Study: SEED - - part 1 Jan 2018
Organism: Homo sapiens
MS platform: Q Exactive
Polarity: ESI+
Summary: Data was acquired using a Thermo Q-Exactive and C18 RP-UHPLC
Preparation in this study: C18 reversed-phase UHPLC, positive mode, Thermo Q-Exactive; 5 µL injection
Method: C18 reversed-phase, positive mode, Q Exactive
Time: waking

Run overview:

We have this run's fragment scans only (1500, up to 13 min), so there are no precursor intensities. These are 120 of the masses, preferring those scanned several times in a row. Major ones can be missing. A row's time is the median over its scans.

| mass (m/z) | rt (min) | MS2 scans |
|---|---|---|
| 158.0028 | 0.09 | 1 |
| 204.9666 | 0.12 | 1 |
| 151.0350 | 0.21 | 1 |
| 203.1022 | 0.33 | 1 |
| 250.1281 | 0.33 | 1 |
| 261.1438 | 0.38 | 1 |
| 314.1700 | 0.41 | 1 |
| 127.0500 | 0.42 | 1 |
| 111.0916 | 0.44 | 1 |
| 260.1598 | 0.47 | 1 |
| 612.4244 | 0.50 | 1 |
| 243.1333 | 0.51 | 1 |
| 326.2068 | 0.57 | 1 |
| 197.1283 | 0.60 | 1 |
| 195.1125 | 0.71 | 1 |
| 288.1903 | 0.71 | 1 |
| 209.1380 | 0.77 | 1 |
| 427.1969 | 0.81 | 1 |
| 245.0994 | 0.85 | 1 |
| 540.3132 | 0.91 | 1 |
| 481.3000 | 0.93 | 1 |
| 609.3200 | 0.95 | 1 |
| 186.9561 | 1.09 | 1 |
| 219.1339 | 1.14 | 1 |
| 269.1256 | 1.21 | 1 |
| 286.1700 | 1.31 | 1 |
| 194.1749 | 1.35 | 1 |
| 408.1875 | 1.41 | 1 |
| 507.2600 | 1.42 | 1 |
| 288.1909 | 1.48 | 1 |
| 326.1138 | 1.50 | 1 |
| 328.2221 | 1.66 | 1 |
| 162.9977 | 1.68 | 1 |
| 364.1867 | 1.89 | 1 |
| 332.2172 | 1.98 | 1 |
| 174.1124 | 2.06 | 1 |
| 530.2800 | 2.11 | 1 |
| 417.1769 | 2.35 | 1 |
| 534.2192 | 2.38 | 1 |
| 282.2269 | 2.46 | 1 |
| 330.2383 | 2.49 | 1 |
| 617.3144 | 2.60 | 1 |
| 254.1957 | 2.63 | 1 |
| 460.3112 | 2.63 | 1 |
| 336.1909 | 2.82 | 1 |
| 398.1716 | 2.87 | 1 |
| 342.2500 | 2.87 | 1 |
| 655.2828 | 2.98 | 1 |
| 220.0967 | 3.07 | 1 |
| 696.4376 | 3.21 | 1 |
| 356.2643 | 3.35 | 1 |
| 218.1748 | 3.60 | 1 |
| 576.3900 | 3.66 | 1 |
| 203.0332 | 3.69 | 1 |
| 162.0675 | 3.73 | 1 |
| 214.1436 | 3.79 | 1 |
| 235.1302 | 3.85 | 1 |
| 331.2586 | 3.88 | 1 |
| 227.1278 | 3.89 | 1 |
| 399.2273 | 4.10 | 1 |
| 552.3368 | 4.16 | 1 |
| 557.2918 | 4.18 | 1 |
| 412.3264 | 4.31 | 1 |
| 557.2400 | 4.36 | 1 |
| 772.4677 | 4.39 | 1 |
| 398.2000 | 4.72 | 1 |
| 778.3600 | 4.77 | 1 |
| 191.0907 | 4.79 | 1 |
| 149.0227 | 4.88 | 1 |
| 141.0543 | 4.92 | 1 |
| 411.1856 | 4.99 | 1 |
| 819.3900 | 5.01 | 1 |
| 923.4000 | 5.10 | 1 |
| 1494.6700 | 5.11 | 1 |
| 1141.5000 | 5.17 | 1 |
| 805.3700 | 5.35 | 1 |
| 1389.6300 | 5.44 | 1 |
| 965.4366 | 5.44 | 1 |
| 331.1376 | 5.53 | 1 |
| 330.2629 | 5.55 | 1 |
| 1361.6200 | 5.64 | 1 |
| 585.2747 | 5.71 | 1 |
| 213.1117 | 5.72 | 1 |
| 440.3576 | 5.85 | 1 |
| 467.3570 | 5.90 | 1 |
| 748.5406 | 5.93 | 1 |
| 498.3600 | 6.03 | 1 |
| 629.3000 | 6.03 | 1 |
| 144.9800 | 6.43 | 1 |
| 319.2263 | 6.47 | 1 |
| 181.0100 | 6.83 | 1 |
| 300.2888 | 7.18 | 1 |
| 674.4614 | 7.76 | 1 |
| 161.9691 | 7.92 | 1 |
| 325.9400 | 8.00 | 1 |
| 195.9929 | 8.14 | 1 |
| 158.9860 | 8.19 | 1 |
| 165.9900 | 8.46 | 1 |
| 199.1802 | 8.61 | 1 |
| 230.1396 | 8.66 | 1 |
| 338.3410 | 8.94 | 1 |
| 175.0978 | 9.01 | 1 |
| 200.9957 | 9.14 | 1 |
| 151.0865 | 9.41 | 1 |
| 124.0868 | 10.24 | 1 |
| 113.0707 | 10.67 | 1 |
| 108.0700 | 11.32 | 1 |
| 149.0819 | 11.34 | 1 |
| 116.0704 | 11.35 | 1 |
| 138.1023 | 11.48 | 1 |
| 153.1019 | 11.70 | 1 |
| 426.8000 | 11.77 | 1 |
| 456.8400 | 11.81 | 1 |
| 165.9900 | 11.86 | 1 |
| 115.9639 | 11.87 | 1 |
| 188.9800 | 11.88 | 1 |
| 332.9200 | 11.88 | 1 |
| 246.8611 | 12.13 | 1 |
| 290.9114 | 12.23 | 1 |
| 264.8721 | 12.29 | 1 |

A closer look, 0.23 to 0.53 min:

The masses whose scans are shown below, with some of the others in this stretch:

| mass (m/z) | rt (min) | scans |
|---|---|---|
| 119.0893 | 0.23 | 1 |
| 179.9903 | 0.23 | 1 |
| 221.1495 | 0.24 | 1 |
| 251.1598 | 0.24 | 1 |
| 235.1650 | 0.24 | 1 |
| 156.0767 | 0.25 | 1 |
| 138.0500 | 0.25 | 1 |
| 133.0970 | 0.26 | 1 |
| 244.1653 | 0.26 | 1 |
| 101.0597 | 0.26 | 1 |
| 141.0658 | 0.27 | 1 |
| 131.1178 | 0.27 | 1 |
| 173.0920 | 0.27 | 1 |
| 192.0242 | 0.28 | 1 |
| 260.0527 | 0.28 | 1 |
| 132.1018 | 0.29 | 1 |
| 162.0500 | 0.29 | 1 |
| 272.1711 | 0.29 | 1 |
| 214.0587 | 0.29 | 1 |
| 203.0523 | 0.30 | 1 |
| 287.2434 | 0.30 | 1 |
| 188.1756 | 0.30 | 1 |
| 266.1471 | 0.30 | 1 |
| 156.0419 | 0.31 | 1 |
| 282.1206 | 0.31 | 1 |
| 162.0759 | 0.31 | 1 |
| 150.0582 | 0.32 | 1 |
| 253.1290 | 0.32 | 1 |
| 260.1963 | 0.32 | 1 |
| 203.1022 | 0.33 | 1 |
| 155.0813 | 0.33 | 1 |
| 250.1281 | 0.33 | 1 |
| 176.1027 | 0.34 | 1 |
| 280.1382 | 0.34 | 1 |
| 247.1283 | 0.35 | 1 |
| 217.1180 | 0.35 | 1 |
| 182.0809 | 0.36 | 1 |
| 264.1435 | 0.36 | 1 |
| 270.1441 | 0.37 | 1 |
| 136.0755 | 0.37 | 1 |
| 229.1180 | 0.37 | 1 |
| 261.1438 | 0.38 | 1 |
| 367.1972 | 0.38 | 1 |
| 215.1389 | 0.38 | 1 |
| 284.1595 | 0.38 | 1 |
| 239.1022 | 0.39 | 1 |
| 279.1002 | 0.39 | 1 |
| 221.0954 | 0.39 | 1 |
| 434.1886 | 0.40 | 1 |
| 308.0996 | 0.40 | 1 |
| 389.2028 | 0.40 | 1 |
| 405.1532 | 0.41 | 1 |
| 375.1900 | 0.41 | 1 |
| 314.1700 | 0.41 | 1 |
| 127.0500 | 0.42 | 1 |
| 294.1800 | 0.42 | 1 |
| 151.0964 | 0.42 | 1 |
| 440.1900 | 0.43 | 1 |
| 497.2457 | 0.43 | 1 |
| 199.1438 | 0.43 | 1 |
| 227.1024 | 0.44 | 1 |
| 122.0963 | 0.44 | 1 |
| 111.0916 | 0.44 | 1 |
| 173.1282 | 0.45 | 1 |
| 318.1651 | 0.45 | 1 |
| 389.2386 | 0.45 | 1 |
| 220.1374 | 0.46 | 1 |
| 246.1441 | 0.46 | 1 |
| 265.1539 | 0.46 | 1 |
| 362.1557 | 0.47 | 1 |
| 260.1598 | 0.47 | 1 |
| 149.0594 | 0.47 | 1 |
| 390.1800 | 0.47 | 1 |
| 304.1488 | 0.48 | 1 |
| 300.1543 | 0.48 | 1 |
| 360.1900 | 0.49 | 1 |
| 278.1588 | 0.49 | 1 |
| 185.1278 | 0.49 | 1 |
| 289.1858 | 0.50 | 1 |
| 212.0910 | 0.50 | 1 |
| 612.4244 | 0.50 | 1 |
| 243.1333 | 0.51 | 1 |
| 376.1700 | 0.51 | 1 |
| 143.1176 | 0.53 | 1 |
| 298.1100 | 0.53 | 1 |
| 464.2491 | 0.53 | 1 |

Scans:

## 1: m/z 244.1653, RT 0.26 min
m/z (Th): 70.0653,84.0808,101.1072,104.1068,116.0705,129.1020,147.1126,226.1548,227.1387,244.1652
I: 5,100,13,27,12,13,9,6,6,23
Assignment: [M+H]+ of C11H21N3O3; a weak lead is Lysylproline, NCCCCC(N)C(=O)N1CCCC1C(=O)O or something close to it. Class: Carboxylic acids and derivatives.
Peak assignments: 244.1652: C11H22N3O3+ precursor; 227.1387: C11H19N2O3+ loss of NH3; 226.1548: C11H20N3O2+ loss of H2O; 147.1126: C6H15N2O2+ loss of C5H7NO; 129.1020: C6H13N2O+; 116.0705: C5H10NO2+; 104.1068: C5H14NO+; 101.1072: C5H13N2+; 84.0808: C5H10N+; 70.0653: C4H8N+

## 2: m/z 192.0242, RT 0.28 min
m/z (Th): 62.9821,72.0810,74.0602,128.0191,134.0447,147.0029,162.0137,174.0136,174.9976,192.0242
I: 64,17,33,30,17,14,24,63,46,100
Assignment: Precursor loses NH3 to 174.9976, H2O to 174.0136, CH2O to 162.0137, C5H7NO3 to 62.9821.

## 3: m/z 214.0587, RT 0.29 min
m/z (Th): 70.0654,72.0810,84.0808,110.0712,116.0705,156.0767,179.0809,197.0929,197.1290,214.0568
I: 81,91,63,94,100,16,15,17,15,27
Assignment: [M+K]+ of C6H13N3O3; best candidate, uncertain: Citrulline, NC(=O)NCCCC(N)C(=O)O. This ion alone may not settle the call.
Peak assignments: 214.0568: C6H13KN3O3+ precursor; 156.0767: C6H10N3O2+; 116.0705: C5H10NO2+ loss of CH3KN2O; 110.0712: C5H8N3+; 84.0808: C5H10N+; 72.0810: C4H10N+; 70.0654: C4H8N+

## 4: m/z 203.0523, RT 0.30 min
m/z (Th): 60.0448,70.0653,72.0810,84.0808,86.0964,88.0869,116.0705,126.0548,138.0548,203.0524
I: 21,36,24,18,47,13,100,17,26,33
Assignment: Fragments with one fitting formula: 138.0548 C7H8NO2+, 126.0548 C6H8NO2+.

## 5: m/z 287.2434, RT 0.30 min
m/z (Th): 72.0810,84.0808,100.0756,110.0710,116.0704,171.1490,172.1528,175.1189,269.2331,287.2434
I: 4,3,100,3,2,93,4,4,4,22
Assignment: [M+H]+ of C14H30N4O2, probably N1,N12-Diacetylspermine, CC(=O)NCCCNCCCCNCCCNC(C)=O. Class: Carboximidic acids and derivatives.
Structure candidates for C14H30N4O2 [M+H]+, most likely first: N1,N12-Diacetylspermine, CC(=O)NCCCNCCCCNCCCNC(C)=O (0.73); none of these (0.27)
Peak assignments: 287.2434: C14H31N4O2+ precursor; 269.2331: C14H29N4O+ loss of H2O; 171.1490: C9H19N2O+ (piece *CCCCNCCCNC(C)=O); 100.0756: C5H10NO+ (piece *CCCNC(C)=O)

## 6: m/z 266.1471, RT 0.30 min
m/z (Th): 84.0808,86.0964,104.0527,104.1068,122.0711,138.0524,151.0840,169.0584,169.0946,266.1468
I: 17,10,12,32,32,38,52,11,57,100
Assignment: Elutes with scan 1, and the two masses fit one molecule, C11H21N3O3, as [M+H]+ there and [M+Na]+ here. [M+Na]+ of C11H21N3O3; a weak lead is Lysylproline, NCCCCC(N)C(=O)N1CCCC1C(=O)O or something close to it. This ion alone may not settle the call.
Peak assignments: 266.1468: C11H21N3NaO3+ precursor; 169.0946: C6H14N2NaO2+ loss of C5H7NO; 169.0584: C5H10N2NaO3+ loss of C6H11N; 151.0840: C6H12N2NaO+; 138.0524: C5H9NNaO2+; 122.0711: C6H8N3+; 104.1068: C5H14NO+; 86.0964: C5H12N+; 84.0808: C5H10N+

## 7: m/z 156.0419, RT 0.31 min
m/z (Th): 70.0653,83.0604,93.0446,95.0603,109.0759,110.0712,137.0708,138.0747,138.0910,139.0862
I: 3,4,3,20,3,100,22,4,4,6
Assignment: Unknown.

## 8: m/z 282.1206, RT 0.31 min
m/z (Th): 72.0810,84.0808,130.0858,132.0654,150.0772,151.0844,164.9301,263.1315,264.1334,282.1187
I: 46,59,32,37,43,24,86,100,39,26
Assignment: Comes out with scan 1, and together they fit one molecule, C11H21N3O3, as [M+H]+ there and [M+K]+ here. Without that clue: Fragments with one fitting formula: 150.0772 C6H8N5+, 132.0654 C5H10NO3+, 130.0858 C6H12NO2+, 84.0808 C5H10N+, 72.0810 C4H10N+.

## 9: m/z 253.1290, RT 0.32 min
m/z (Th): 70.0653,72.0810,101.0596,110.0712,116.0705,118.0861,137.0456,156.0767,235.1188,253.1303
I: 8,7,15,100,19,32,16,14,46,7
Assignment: [M+H]+ of C11H16N4O3; a weak lead is Histidylproline, NC(Cc1c[nH]cn1)C(=O)N1CCCC1C(=O)O or something close to it. Class: Carboxylic acids and derivatives.
Peak assignments: 253.1303: C11H17N4O3+ precursor; 235.1188: C11H15N4O2+ loss of H2O; 156.0767: C6H10N3O2+ loss of C5H7NO; 137.0456: C5H5N4O+; 118.0861: C5H12NO2+; 116.0705: C5H10NO2+; 110.0712: C5H8N3+; 101.0596: C5H9O2+; 72.0810: C4H10N+; 70.0653: C4H8N+

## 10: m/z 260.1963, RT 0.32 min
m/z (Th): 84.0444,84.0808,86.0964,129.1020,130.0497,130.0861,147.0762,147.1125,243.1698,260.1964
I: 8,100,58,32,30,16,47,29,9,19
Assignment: Likely formula C12H25N3O3 ([M+H]+, ion C12H26N3O3+).
Structure candidates for C12H25N3O3 [M+H]+, most likely first: Lysyl-Isoleucine, CCC(C)C(NC(=O)C(N)CCCCN)C(=O)O (0.09); isoleucyl-lysine, CCC(C)C(N)C(=O)NC(CCCCN)C(=O)O (0.05); H-Lys-Leu-OH, CC(C)CC(NC(=O)C(N)CCCCN)C(=O)O (0.05); 6-amino-2-(2-aminohexanoylamino)hexanoic acid, CCCCC(N)C(=O)NC(CCCCN)C(=O)O (0.03); none of these (0.78)
Peak assignments: 260.1964: C12H26N3O3+ precursor; 243.1698: C12H23N2O3+ loss of NH3; 147.1125: C6H15N2O2+; 147.0762: C5H11N2O3+; 130.0861: C6H12NO2+; 130.0497: C5H8NO3+; 129.1020: C6H13N2O+; 86.0964: C5H12N+; 84.0808: C5H10N+; 84.0444: C4H6NO+

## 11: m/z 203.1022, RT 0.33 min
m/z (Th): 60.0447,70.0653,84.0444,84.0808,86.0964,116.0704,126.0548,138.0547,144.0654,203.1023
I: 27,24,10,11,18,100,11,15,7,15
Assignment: [M+H]+ of C8H14N2O4; a weak lead is Ser-Pro, NC(CO)C(=O)N1CCCC1C(=O)O or something close to it. Class: Carboxylic acids and derivatives.
Peak assignments: 203.1023: C8H15N2O4+ precursor; 144.0654: C6H10NO3+ loss of C2H5NO; 138.0547: C7H8NO2+; 126.0548: C6H8NO2+ loss of C2H7NO2; 116.0704: C5H10NO2+ loss of C3H5NO2; 86.0964: C5H12N+; 84.0808: C5H10N+; 84.0444: C4H6NO+; 70.0653: C4H8N+; 60.0447: C2H6NO+

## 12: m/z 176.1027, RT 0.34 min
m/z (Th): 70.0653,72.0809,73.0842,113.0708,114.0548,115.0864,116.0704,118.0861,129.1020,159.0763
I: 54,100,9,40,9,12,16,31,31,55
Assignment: Elutes with scan 3, and together they fit one molecule, C6H13N3O3, as [M+K]+ there and [M+H]+ here. [M+H]+ of C6H13N3O3; best candidate, uncertain: Citrulline, NC(=O)NCCCC(N)C(=O)O.
Structure candidates for C6H13N3O3 [M+H]+, most likely first: Citrulline, NC(=O)NCCCC(N)C(=O)O (0.62); none of these (0.38)
Peak assignments: 159.0763: C6H11N2O3+ loss of NH3; 118.0861: C5H12NO2+ loss of CH2N2O; 116.0704: C5H10NO2+ loss of CH4N2O; 115.0864: C5H11N2O+ loss of CH3NO2; 114.0548: C5H8NO2+ loss of CH6N2O; 113.0708: C5H9N2O+ loss of CH5NO2; 72.0809: C4H10N+; 70.0653: C4H8N+

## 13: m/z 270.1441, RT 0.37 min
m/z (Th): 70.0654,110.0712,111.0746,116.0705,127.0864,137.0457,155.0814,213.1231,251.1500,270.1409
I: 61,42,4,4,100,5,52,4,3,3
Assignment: [M+H]+ of C12H19N3O4; probably Gly-Pro-Pro, NCC(=O)N1CCCC1C(=O)N1CCCC1C(=O)O or a near isomer.
Peak assignments: 155.0814: C7H11N2O2+; 127.0864: C6H11N2O+; 110.0712: C5H8N3+; 70.0654: C4H8N+

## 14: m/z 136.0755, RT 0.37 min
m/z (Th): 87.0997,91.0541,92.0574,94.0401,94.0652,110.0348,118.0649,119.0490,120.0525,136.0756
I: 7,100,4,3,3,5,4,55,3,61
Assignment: Composition C8H10NO+; not identified further. Possibly formed in the source.
Peak assignments: 136.0756: C8H10NO+ precursor; 119.0490: C8H7O+ loss of NH3; 91.0541: C7H7+ loss of CH3NO

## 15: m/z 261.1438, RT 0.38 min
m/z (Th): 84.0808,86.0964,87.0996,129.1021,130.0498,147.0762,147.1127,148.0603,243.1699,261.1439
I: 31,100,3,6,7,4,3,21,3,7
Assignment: Leu-Glu, C11H20N2O5, [M+H]+, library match (level 2). SMILES CC(C)CC(N)C(=O)NC(CCC(=O)O)C(=O)O Isomers are not excluded.
Peak assignments: 261.1439: C11H21N2O5+ precursor; 148.0603: C5H10NO4+; 147.1127: C6H15N2O2+; 147.0762: C5H11N2O3+; 130.0498: C5H8NO3+; 129.1021: C6H13N2O+; 86.0964: C5H12N+; 84.0808: C5H10N+

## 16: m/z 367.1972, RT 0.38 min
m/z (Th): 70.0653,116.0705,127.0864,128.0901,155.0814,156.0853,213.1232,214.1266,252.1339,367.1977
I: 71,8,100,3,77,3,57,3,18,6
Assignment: [M+H]+ of C17H26N4O5; a weak lead is NCC(=O)N1CCCC1C(=O)N1CCCC1C(=O)N1CCCC1C(=O)O or something close to it. Class: Polypeptides.
Peak assignments: 367.1977: C17H27N4O5+ precursor; 252.1339: C12H18N3O3+; 213.1232: C10H17N2O3+; 155.0814: C7H11N2O2+; 127.0864: C6H11N2O+; 116.0705: C5H10NO2+; 70.0653: C4H8N+

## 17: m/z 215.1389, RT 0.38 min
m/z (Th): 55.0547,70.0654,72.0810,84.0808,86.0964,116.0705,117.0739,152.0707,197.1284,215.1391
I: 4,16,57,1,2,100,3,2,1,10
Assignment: [M+H]+ of Valylproline (C10H18N2O3); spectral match. CC(C)C(N)C(=O)N1CCCC1C(=O)O. Compound class: Organic acids and derivatives / Carboxylic acids and derivatives.
Peak assignments: 215.1391: C10H19N2O3+ precursor; 152.0707: C8H10NO2+; 116.0705: C5H10NO2+ (piece *N1CCCC1C(=O)O); 86.0964: C5H12N+; 84.0808: C5H10N+; 72.0810: C4H10N+ valine immonium; 70.0654: C4H8N+ pyrrolinium (proline/pyrrolidine immonium); 55.0547: C4H7+

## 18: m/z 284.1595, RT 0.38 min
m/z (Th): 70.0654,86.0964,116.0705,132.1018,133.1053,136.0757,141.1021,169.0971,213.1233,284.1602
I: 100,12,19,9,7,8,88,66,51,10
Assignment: [M+H]+ of C13H21N3O4; probably Ala-Pro-Pro, CC(N)C(=O)N1CCCC1C(=O)N1CCCC1C(=O)O or a near isomer.
Peak assignments: 284.1602: C13H22N3O4+ precursor; 213.1233: C10H17N2O3+ loss of C3H5NO; 169.0971: C8H13N2O2+; 141.1021: C7H13N2O+; 136.0757: C8H10NO+; 132.1018: C6H14NO2+; 116.0705: C5H10NO2+; 86.0964: C5H12N+; 70.0654: C4H8N+

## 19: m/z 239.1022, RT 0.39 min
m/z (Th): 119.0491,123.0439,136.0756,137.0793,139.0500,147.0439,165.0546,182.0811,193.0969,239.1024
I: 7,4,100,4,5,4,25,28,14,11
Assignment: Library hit: Gly-Tyr; C11H14N2O4; [M+H]+; NCC(=O)NC(Cc1ccc(O)cc1)C(=O)O. (Organic acids and derivatives > Carboxylic acids and derivatives).
Peak assignments: 239.1024: C11H15N2O4+ precursor; 193.0969: C10H13N2O2+ loss of CH2O2; 182.0811: C9H12NO3+ (piece *NC(Cc1ccc(O)cc1)C(=O)O); 165.0546: C9H9O3+ (piece *C(Cc1ccc(O)cc1)C(=O)O); 147.0439: C9H7O2+ loss of C2H8N2O2; 136.0756: C8H10NO+ tyrosine immonium; 123.0439: C7H7O2+; 119.0491: C8H7O+

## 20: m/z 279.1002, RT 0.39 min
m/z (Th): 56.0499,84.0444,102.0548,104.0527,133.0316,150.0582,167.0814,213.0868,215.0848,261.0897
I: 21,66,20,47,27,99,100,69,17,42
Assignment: [M+H]+ of C10H18N2O5S; a weak lead is Glu-Met, CSCCC(NC(=O)C(N)CCC(=O)O)C(=O)O or something close to it. Class: Carboxylic acids and derivatives.
Peak assignments: 261.0897: C10H17N2O4S+ loss of H2O; 215.0848: C9H15N2O2S+ loss of CH2O2 + H2O; 213.0868: C9H13N2O4+; 167.0814: C8H11N2O2+; 150.0582: C5H12NO2S+; 133.0316: C5H9O2S+; 104.0527: C4H10NS+; 102.0548: C4H8NO2+; 84.0444: C4H6NO+; 56.0499: C3H6N+

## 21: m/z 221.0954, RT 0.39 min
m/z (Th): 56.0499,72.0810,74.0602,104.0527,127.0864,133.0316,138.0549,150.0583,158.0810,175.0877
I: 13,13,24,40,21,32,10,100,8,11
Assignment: [M+H]+ of C8H16N2O3S; a weak lead is Alanyl-methionine, CSCCC(NC(=O)C(C)N)C(=O)O or something close to it. Class: Carboxylic acids and derivatives.
Peak assignments: 158.0810: C7H12NO3+ loss of CH5NS; 150.0583: C5H12NO2S+ loss of C3H5NO; 138.0549: C7H8NO2+; 133.0316: C5H9O2S+ loss of C3H8N2O; 127.0864: C6H11N2O+ loss of C2H6O2S; 104.0527: C4H10NS+; 74.0602: C3H8NO+; 72.0810: C4H10N+; 56.0499: C3H6N+

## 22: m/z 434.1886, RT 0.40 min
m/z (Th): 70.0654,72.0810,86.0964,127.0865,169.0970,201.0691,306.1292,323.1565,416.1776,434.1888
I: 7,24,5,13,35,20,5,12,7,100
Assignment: Likely formula C17H31N5O4S2 ([M+H]+, ion C17H32N5O4S2+). Class: Carboxylic acids and derivatives.
Peak assignments: 434.1888: C17H32N5O4S2+ precursor; 416.1776: C17H30N5O3S2+ loss of H2O; 323.1565: C12H27N4O2S2+; 306.1292: C12H24N3O2S2+; 169.0970: C8H13N2O2+; 127.0865: C6H11N2O+; 86.0964: C5H12N+; 72.0810: C4H10N+; 70.0654: C4H8N+

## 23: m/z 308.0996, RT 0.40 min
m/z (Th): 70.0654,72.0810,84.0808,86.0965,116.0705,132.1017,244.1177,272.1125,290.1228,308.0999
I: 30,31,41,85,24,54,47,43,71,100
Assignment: Elutes with scan 13, and the two masses fit one molecule, C12H19N3O4, as [M+H]+ there and [M+K]+ here. The ion is then C12H19KN3O4+.
Peak assignments: 308.0999: C12H19KN3O4+ precursor; 132.1017: C6H14NO2+; 116.0705: C5H10NO2+; 86.0965: C5H12N+; 84.0808: C5H10N+; 72.0810: C4H10N+; 70.0654: C4H8N+

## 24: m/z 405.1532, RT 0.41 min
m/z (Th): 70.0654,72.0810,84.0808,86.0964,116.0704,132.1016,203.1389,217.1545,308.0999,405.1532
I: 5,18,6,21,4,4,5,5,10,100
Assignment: Comes out with scan 16, and the two masses fit one molecule, C17H26N4O5, as [M+H]+ there and [M+K]+ here. [M+K]+ of C17H26N4O5; a weak lead is NCC(=O)N1CCCC1C(=O)N1CCCC1C(=O)N1CCCC1C(=O)O or something close to it. This ion alone may not settle the call.
Peak assignments: 405.1532: C17H26KN4O5+ precursor; 308.0999: C12H19KN3O4+ loss of C5H7NO; 217.1545: C10H21N2O3+; 203.1389: C9H19N2O3+; 132.1016: C6H14NO2+; 116.0704: C5H10NO2+; 86.0964: C5H12N+; 84.0808: C5H10N+; 72.0810: C4H10N+; 70.0654: C4H8N+

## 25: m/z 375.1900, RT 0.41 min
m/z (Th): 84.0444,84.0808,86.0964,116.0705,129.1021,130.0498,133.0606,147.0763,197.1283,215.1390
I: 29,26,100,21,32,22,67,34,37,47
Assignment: Formula candidates: C20H27N2O5+, score 0.78. The first would be C20H26N2O5 as [M+H]+. Assuming C20H27N2O5+: fragments: 215.1390 C10H19N2O3+, 197.1283 C10H17N2O2+, 147.0763 C5H11N2O3+, 133.0606 C4H9N2O3+, 130.0498 C5H8NO3+, 129.1021 C6H13N2O+, 116.0705 C5H10NO2+, 86.0964 C5H12N+, 84.0808 C5H10N+, 84.0444 C4H6NO+.

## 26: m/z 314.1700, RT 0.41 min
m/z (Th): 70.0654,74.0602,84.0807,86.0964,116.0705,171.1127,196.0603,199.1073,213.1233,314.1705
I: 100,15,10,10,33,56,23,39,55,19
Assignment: [M+H]+ of C14H23N3O5; probably Thr-Pro-Pro, CC(O)C(N)C(=O)N1CCCC1C(=O)N1CCCC1C(=O)O or a near isomer. Class: Polypeptides.
Peak assignments: 314.1705: C14H24N3O5+ precursor; 213.1233: C10H17N2O3+; 199.1073: C9H15N2O3+; 196.0603: C9H10NO4+; 171.1127: C8H15N2O2+; 116.0705: C5H10NO2+; 86.0964: C5H12N+; 84.0807: C5H10N+; 74.0602: C3H8NO+; 70.0654: C4H8N+

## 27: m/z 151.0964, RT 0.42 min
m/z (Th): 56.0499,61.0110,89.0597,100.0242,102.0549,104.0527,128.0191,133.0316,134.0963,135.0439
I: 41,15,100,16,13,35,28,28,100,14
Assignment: Likely formula C6H14O4 ([M+H]+, ion C6H15O4+). Much of the strong signal is not assigned to this ion.

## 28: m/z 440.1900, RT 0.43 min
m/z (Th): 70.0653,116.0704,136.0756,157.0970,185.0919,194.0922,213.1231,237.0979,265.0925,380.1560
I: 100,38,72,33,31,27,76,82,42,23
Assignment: Fragments with one fitting formula: 157.0970 C7H13N2O2+, 136.0756 C8H10NO+, 116.0704 C5H10NO2+, 70.0653 C4H8N+.

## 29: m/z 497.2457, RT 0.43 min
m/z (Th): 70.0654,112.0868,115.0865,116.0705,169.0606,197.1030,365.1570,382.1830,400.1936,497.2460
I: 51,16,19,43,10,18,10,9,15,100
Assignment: Fragments with one fitting formula: 169.0606 C7H9N2O3+, 116.0705 C5H10NO2+, 115.0865 C5H11N2O+, 112.0868 C5H10N3+, 70.0654 C4H8N+. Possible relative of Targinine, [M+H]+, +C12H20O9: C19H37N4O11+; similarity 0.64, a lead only.

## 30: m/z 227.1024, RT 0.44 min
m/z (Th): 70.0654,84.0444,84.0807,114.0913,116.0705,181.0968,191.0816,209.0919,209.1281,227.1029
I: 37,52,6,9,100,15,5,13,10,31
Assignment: C10H14N2O4, [M+H]+: PyroGlu-Pro or an isomer (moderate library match). O=C1CCC(C(=O)N2CCCC2C(=O)O)N1.
Peak assignments: 227.1029: C10H15N2O4+ precursor; 209.0919: C10H13N2O3+ loss of H2O; 181.0968: C9H13N2O2+ loss of CH2O2; 116.0705: C5H10NO2+; 84.0807: C5H10N+; 84.0444: C4H6NO+; 70.0654: C4H8N+

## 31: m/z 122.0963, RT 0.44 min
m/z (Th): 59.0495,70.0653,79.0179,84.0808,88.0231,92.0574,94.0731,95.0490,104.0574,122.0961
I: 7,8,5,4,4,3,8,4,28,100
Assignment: Ion formula probably C8H12N+. This ion alone may not settle the call.

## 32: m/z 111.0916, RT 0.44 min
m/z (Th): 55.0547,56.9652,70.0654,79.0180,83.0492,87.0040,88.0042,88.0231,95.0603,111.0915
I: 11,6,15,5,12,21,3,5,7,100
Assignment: Ion formula probably C6H11N2+.

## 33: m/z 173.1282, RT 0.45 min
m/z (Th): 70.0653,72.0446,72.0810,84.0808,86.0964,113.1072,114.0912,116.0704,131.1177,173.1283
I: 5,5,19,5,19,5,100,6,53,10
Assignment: C8H16N2O2, seen as [M+H]+. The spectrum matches N-(4-acetamidobutyl)acetamide, CC(=O)NCCCCNC(C)=O (MSI level 2).
Peak assignments: 173.1283: C8H17N2O2+ precursor; 131.1177: C6H15N2O+ loss of C2H2O; 116.0704: C5H10NO2+ loss of C3H7N; 114.0912: C6H12NO+ (piece *CCCCNC(C)=O); 113.1072: C6H13N2+ loss of C2H4O2; 86.0964: C5H12N+ loss of C3H5NO2; 84.0808: C5H10N+ loss of C3H7NO2; 72.0810: C4H10N+; 72.0446: C3H6NO+; 70.0653: C4H8N+

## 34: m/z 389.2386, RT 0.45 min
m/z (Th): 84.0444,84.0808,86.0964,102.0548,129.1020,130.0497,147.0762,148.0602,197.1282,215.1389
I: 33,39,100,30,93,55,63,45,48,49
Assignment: [M+H]+ of C17H32N4O6; a weak lead is Lys-Glu-Ile, CCC(C)C(NC(=O)C(CCC(=O)O)NC(=O)C(N)CCCCN)C(=O)O or something close to it. Class: Polypeptides.
Peak assignments: 215.1389: C10H19N2O3+; 197.1282: C10H17N2O2+; 148.0602: C5H10NO4+; 147.0762: C5H11N2O3+; 130.0497: C5H8NO3+; 129.1020: C6H13N2O+; 102.0548: C4H8NO2+; 86.0964: C5H12N+; 84.0808: C5H10N+; 84.0444: C4H6NO+

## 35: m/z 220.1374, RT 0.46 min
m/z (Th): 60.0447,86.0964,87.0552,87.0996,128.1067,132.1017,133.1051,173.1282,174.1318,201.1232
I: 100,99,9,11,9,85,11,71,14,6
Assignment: [M+H]+ of C9H18N2O4; a weak lead is Serylleucine, CC(C)CC(NC(=O)C(N)CO)C(=O)O or something close to it. What was isolated is the M+1 isotope of that ion.

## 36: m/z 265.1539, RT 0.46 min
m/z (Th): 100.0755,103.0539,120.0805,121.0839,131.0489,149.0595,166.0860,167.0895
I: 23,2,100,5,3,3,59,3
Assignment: [M+H]+ of C14H20N2O3; a weak lead is 2-(5-aminopentanoylamino)-3-phenylpropanoic acid, NCCCCC(=O)NC(Cc1ccccc1)C(=O)O or something close to it.
Structure candidates for C14H20N2O3 [M+H]+, most likely first: 2-(5-aminopentanoylamino)-3-phenylpropanoic acid, NCCCCC(=O)NC(Cc1ccccc1)C(=O)O (0.24); 2-(4-aminopentanoylamino)-3-phenylpropanoic acid, CC(N)CCC(=O)NC(Cc1ccccc1)C(=O)O (0.11); 2-[(4-amino-2-methylbutanoyl)amino]-3-phenylpropanoic acid, CC(CCN)C(=O)NC(Cc1ccccc1)C(=O)O (0.04); none of these (0.61)
Peak assignments: 166.0860: C9H12NO2+ loss of C5H9NO; 120.0805: C8H10N+; 100.0755: C5H10NO+

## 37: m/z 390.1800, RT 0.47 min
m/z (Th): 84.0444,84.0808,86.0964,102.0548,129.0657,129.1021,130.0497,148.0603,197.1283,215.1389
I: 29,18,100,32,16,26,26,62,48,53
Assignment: Fragments with one fitting formula: 148.0603 C5H10NO4+, 130.0497 C5H8NO3+, 129.1021 C6H13N2O+, 129.0657 C5H9N2O2+, 102.0548 C4H8NO2+, 86.0964 C5H12N+, 84.0808 C5H10N+, 84.0444 C4H6NO+.

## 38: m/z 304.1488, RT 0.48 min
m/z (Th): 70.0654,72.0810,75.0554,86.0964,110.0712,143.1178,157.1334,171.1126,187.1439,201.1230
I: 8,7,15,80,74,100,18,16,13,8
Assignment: Likely formula C12H21N3O6 ([M+H]+, ion C12H22N3O6+).
Peak assignments: 201.1230: C9H17N2O3+; 187.1439: C9H19N2O2+; 171.1126: C8H15N2O2+; 157.1334: C8H17N2O+; 143.1178: C7H15N2O+; 110.0712: C5H8N3+; 86.0964: C5H12N+; 75.0554: C2H7N2O+; 72.0810: C4H10N+; 70.0654: C4H8N+

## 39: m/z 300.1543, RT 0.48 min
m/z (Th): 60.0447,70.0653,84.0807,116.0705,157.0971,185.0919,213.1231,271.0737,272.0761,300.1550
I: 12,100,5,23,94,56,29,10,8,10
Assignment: [M+H]+ of C13H21N3O5; probably Ser-Pro-Pro, NC(CO)C(=O)N1CCCC1C(=O)N1CCCC1C(=O)O or a near isomer. Class: Polypeptides.
Peak assignments: 300.1550: C13H22N3O5+ precursor; 213.1231: C10H17N2O3+ loss of C3H5NO2; 185.0919: C8H13N2O3+; 157.0971: C7H13N2O2+; 116.0705: C5H10NO2+; 84.0807: C5H10N+; 70.0653: C4H8N+; 60.0447: C2H6NO+

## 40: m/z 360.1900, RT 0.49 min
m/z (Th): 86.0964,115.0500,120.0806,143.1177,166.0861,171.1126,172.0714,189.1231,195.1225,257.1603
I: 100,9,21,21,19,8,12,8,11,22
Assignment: Fragments with one fitting formula: 172.0714 C6H10N3O3+, 171.1126 C8H15N2O2+, 143.1177 C7H15N2O+, 120.0806 C8H10N+, 115.0500 C4H7N2O2+, 86.0964 C5H12N+. Formula candidates: C19H26N3O4+, score 0.13.

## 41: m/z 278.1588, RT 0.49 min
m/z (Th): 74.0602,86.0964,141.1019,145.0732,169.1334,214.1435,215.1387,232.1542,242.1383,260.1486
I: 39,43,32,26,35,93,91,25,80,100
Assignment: Ion formula probably C12H24NO6+.
Peak assignments: 260.1486: C12H22NO5+ loss of H2O; 242.1383: C12H20NO4+ loss of 2 H2O; 232.1542: C11H22NO4+ loss of CH2O2; 214.1435: C11H20NO3+ loss of CH2O2 + H2O; 86.0964: C5H12N+; 74.0602: C3H8NO+

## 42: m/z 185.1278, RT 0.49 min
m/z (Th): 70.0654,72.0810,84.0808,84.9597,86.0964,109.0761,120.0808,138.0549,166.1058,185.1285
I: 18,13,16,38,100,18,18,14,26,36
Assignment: Ion formula probably C9H17N2O2+.
Peak assignments: 185.1285: C9H17N2O2+ precursor; 120.0808: C8H10N+; 109.0761: C6H9N2+ loss of C3H8O2; 86.0964: C5H12N+ loss of C4H5NO2; 84.0808: C5H10N+; 72.0810: C4H10N+; 70.0654: C4H8N+

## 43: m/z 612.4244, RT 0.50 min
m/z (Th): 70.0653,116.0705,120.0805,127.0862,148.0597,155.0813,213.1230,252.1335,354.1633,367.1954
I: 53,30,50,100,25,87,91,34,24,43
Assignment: Fragments with one fitting formula: 155.0813 C7H11N2O2+, 127.0862 C6H11N2O+, 120.0805 C8H10N+, 116.0705 C5H10NO2+, 70.0653 C4H8N+.

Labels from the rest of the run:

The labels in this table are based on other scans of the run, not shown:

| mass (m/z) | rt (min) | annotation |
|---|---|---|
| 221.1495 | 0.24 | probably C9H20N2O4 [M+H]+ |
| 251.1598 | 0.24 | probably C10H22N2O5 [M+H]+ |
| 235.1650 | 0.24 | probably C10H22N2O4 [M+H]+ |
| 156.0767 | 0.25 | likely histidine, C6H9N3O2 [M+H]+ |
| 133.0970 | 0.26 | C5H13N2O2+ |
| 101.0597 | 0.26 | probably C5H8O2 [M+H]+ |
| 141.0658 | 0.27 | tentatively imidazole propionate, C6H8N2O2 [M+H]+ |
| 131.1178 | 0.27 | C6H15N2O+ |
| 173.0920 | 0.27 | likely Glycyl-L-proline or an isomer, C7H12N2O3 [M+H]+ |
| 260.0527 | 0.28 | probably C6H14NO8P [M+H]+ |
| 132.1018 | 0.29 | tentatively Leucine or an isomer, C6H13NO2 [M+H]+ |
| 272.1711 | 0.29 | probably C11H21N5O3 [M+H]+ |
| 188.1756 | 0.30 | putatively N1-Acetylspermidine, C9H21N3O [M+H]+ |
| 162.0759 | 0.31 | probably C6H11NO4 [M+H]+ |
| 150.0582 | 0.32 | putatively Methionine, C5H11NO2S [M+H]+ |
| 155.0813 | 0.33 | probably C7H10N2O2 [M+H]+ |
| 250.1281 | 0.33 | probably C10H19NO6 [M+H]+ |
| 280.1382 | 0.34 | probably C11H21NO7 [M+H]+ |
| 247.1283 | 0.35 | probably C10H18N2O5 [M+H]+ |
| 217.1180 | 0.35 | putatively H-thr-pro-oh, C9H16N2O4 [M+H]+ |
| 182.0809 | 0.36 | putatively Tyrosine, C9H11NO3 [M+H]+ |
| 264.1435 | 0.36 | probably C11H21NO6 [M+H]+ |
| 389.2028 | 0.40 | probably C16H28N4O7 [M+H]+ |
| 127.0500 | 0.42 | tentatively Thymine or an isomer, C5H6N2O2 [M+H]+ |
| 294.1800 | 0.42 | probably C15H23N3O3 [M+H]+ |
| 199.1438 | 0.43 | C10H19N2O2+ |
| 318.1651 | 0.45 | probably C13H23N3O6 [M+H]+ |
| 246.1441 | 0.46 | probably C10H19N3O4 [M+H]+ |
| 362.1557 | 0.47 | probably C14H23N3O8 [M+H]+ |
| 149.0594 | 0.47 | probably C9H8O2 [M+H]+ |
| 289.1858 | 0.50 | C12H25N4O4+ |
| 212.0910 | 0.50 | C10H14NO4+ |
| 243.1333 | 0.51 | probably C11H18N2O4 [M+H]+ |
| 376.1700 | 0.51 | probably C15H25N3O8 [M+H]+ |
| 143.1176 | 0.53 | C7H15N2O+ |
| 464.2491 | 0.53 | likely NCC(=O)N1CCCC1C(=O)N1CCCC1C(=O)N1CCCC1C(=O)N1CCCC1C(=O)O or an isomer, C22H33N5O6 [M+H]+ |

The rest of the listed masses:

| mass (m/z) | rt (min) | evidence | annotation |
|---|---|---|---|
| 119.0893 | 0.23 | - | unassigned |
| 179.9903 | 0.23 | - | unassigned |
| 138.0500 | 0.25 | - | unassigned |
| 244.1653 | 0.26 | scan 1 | tentatively Lysylproline or an isomer, C11H21N3O3 [M+H]+ |
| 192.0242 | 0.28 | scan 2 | unassigned |
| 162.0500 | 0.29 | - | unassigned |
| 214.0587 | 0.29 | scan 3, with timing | probably [M+K]+ of the molecule that gives 176.1027 (tentatively Citrulline) |
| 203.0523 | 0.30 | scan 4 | unassigned |
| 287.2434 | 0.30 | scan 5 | likely N1,N12-Diacetylspermine, C14H30N4O2 [M+H]+ |
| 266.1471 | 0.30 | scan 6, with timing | probably [M+Na]+ of the molecule that gives 244.1653 (tentatively Lysylproline or an isomer) |
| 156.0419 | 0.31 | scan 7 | unassigned |
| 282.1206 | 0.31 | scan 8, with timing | probably [M+K]+ of the molecule that gives 244.1653 (tentatively Lysylproline or an isomer) |
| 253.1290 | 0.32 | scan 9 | tentatively Histidylproline or an isomer, C11H16N4O3 [M+H]+ |
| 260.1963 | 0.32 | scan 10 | probably C12H25N3O3 [M+H]+ |
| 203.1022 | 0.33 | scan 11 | tentatively Ser-Pro or an isomer, C8H14N2O4 [M+H]+ |
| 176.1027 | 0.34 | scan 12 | tentatively Citrulline, C6H13N3O3 [M+H]+ |
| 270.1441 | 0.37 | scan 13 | likely Gly-Pro-Pro or an isomer, C12H19N3O4 [M+H]+ |
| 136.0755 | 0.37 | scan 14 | C8H10NO+ |
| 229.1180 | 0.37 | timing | probably [M+H-H2O]+ of the molecule that gives 247.1283 (C10H18N2O5) |
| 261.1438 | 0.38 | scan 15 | putatively Leu-Glu or an isomer, C11H20N2O5 [M+H]+ |
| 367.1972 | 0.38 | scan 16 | tentatively NCC(=O)N1CCCC1C(=O)N1CCCC1C(=O)N1CCCC1C(=O)O or an isomer, C17H26N4O5 [M+H]+ |
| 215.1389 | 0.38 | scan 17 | putatively Valylproline, C10H18N2O3 [M+H]+ |
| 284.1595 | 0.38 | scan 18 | likely Ala-Pro-Pro or an isomer, C13H21N3O4 [M+H]+ |
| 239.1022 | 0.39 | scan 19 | putatively Gly-Tyr, C11H14N2O4 [M+H]+ |
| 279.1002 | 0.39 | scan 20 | tentatively Glu-Met or an isomer, C10H18N2O5S [M+H]+ |
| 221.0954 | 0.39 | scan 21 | tentatively Alanyl-methionine or an isomer, C8H16N2O3S [M+H]+ |
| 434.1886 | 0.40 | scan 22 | probably C17H31N5O4S2 [M+H]+ |
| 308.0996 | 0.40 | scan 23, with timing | probably [M+K]+ of the molecule that gives 270.1441 (likely Gly-Pro-Pro or an isomer) |
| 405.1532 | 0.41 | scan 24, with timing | probably [M+K]+ of the molecule that gives 367.1972 (tentatively NCC(=O)N1CCCC1C(=O)N1CCCC1C(=O)N1CCCC1C(=O)O or an isomer) |
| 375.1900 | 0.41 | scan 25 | unassigned |
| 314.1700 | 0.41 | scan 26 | likely Thr-Pro-Pro or an isomer, C14H23N3O5 [M+H]+ |
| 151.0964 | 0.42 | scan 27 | probably C6H14O4 [M+H]+ (the spectrum may be mixed) |
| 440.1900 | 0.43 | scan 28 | unassigned |
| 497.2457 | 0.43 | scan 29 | unassigned |
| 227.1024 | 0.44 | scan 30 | tentatively PyroGlu-Pro or an isomer, C10H14N2O4 [M+H]+ |
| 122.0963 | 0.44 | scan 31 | tentatively C8H12N+ |
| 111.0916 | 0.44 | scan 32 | tentatively C6H11N2+ |
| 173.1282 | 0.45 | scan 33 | putatively N-(4-acetamidobutyl)acetamide, C8H16N2O2 [M+H]+ |
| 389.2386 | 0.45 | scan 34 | tentatively Lys-Glu-Ile or an isomer, C17H32N4O6 [M+H]+ |
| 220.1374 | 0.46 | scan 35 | perhaps an isotope peak of C9H19N2O4+ |
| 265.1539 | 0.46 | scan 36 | tentatively 2-(5-aminopentanoylamino)-3-phenylpropanoic acid or an isomer, C14H20N2O3 [M+H]+ |
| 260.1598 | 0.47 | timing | probably [M+NH4]+ of the molecule that gives 243.1333 (C11H18N2O4) |
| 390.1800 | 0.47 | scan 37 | unassigned |
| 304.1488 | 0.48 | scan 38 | probably C12H21N3O6 [M+H]+ |
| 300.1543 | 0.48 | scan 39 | likely Ser-Pro-Pro or an isomer, C13H21N3O5 [M+H]+ |
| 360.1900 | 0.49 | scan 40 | unassigned |
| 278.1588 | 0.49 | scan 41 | tentatively C12H24NO6+ |
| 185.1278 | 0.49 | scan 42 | tentatively C9H17N2O2+ |
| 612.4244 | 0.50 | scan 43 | unassigned |
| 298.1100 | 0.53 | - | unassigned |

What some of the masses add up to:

- At 0.26 min, 3 masses probably come from one molecule, tentatively Lysylproline or an isomer (C11H21N3O3): 244.1653 [M+H]+, 266.1471 [M+Na]+ and 282.1206 [M+K]+.
- At 0.34 min, 2 masses probably come from one molecule, tentatively Citrulline (C6H13N3O3): 176.1027 [M+H]+ and 214.0587 [M+K]+.
- At 0.35 min, 2 masses probably come from one molecule, C10H18N2O5: 247.1283 [M+H]+ and 229.1180 [M+H-H2O]+.
- At 0.37 min, 2 masses probably come from one molecule, likely Gly-Pro-Pro or an isomer (C12H19N3O4): 270.1441 [M+H]+ and 308.0996 [M+K]+.
- At 0.38 min, 2 masses probably come from one molecule, tentatively NCC(=O)N1CCCC1C(=O)N1CCCC1C(=O)N1CCCC1C(=O)O or an isomer (C17H26N4O5): 367.1972 [M+H]+ and 405.1532 [M+K]+.
- At 0.51 min, 2 masses probably come from one molecule, C11H18N2O4: 243.1333 [M+H]+ and 260.1598 [M+NH4]+.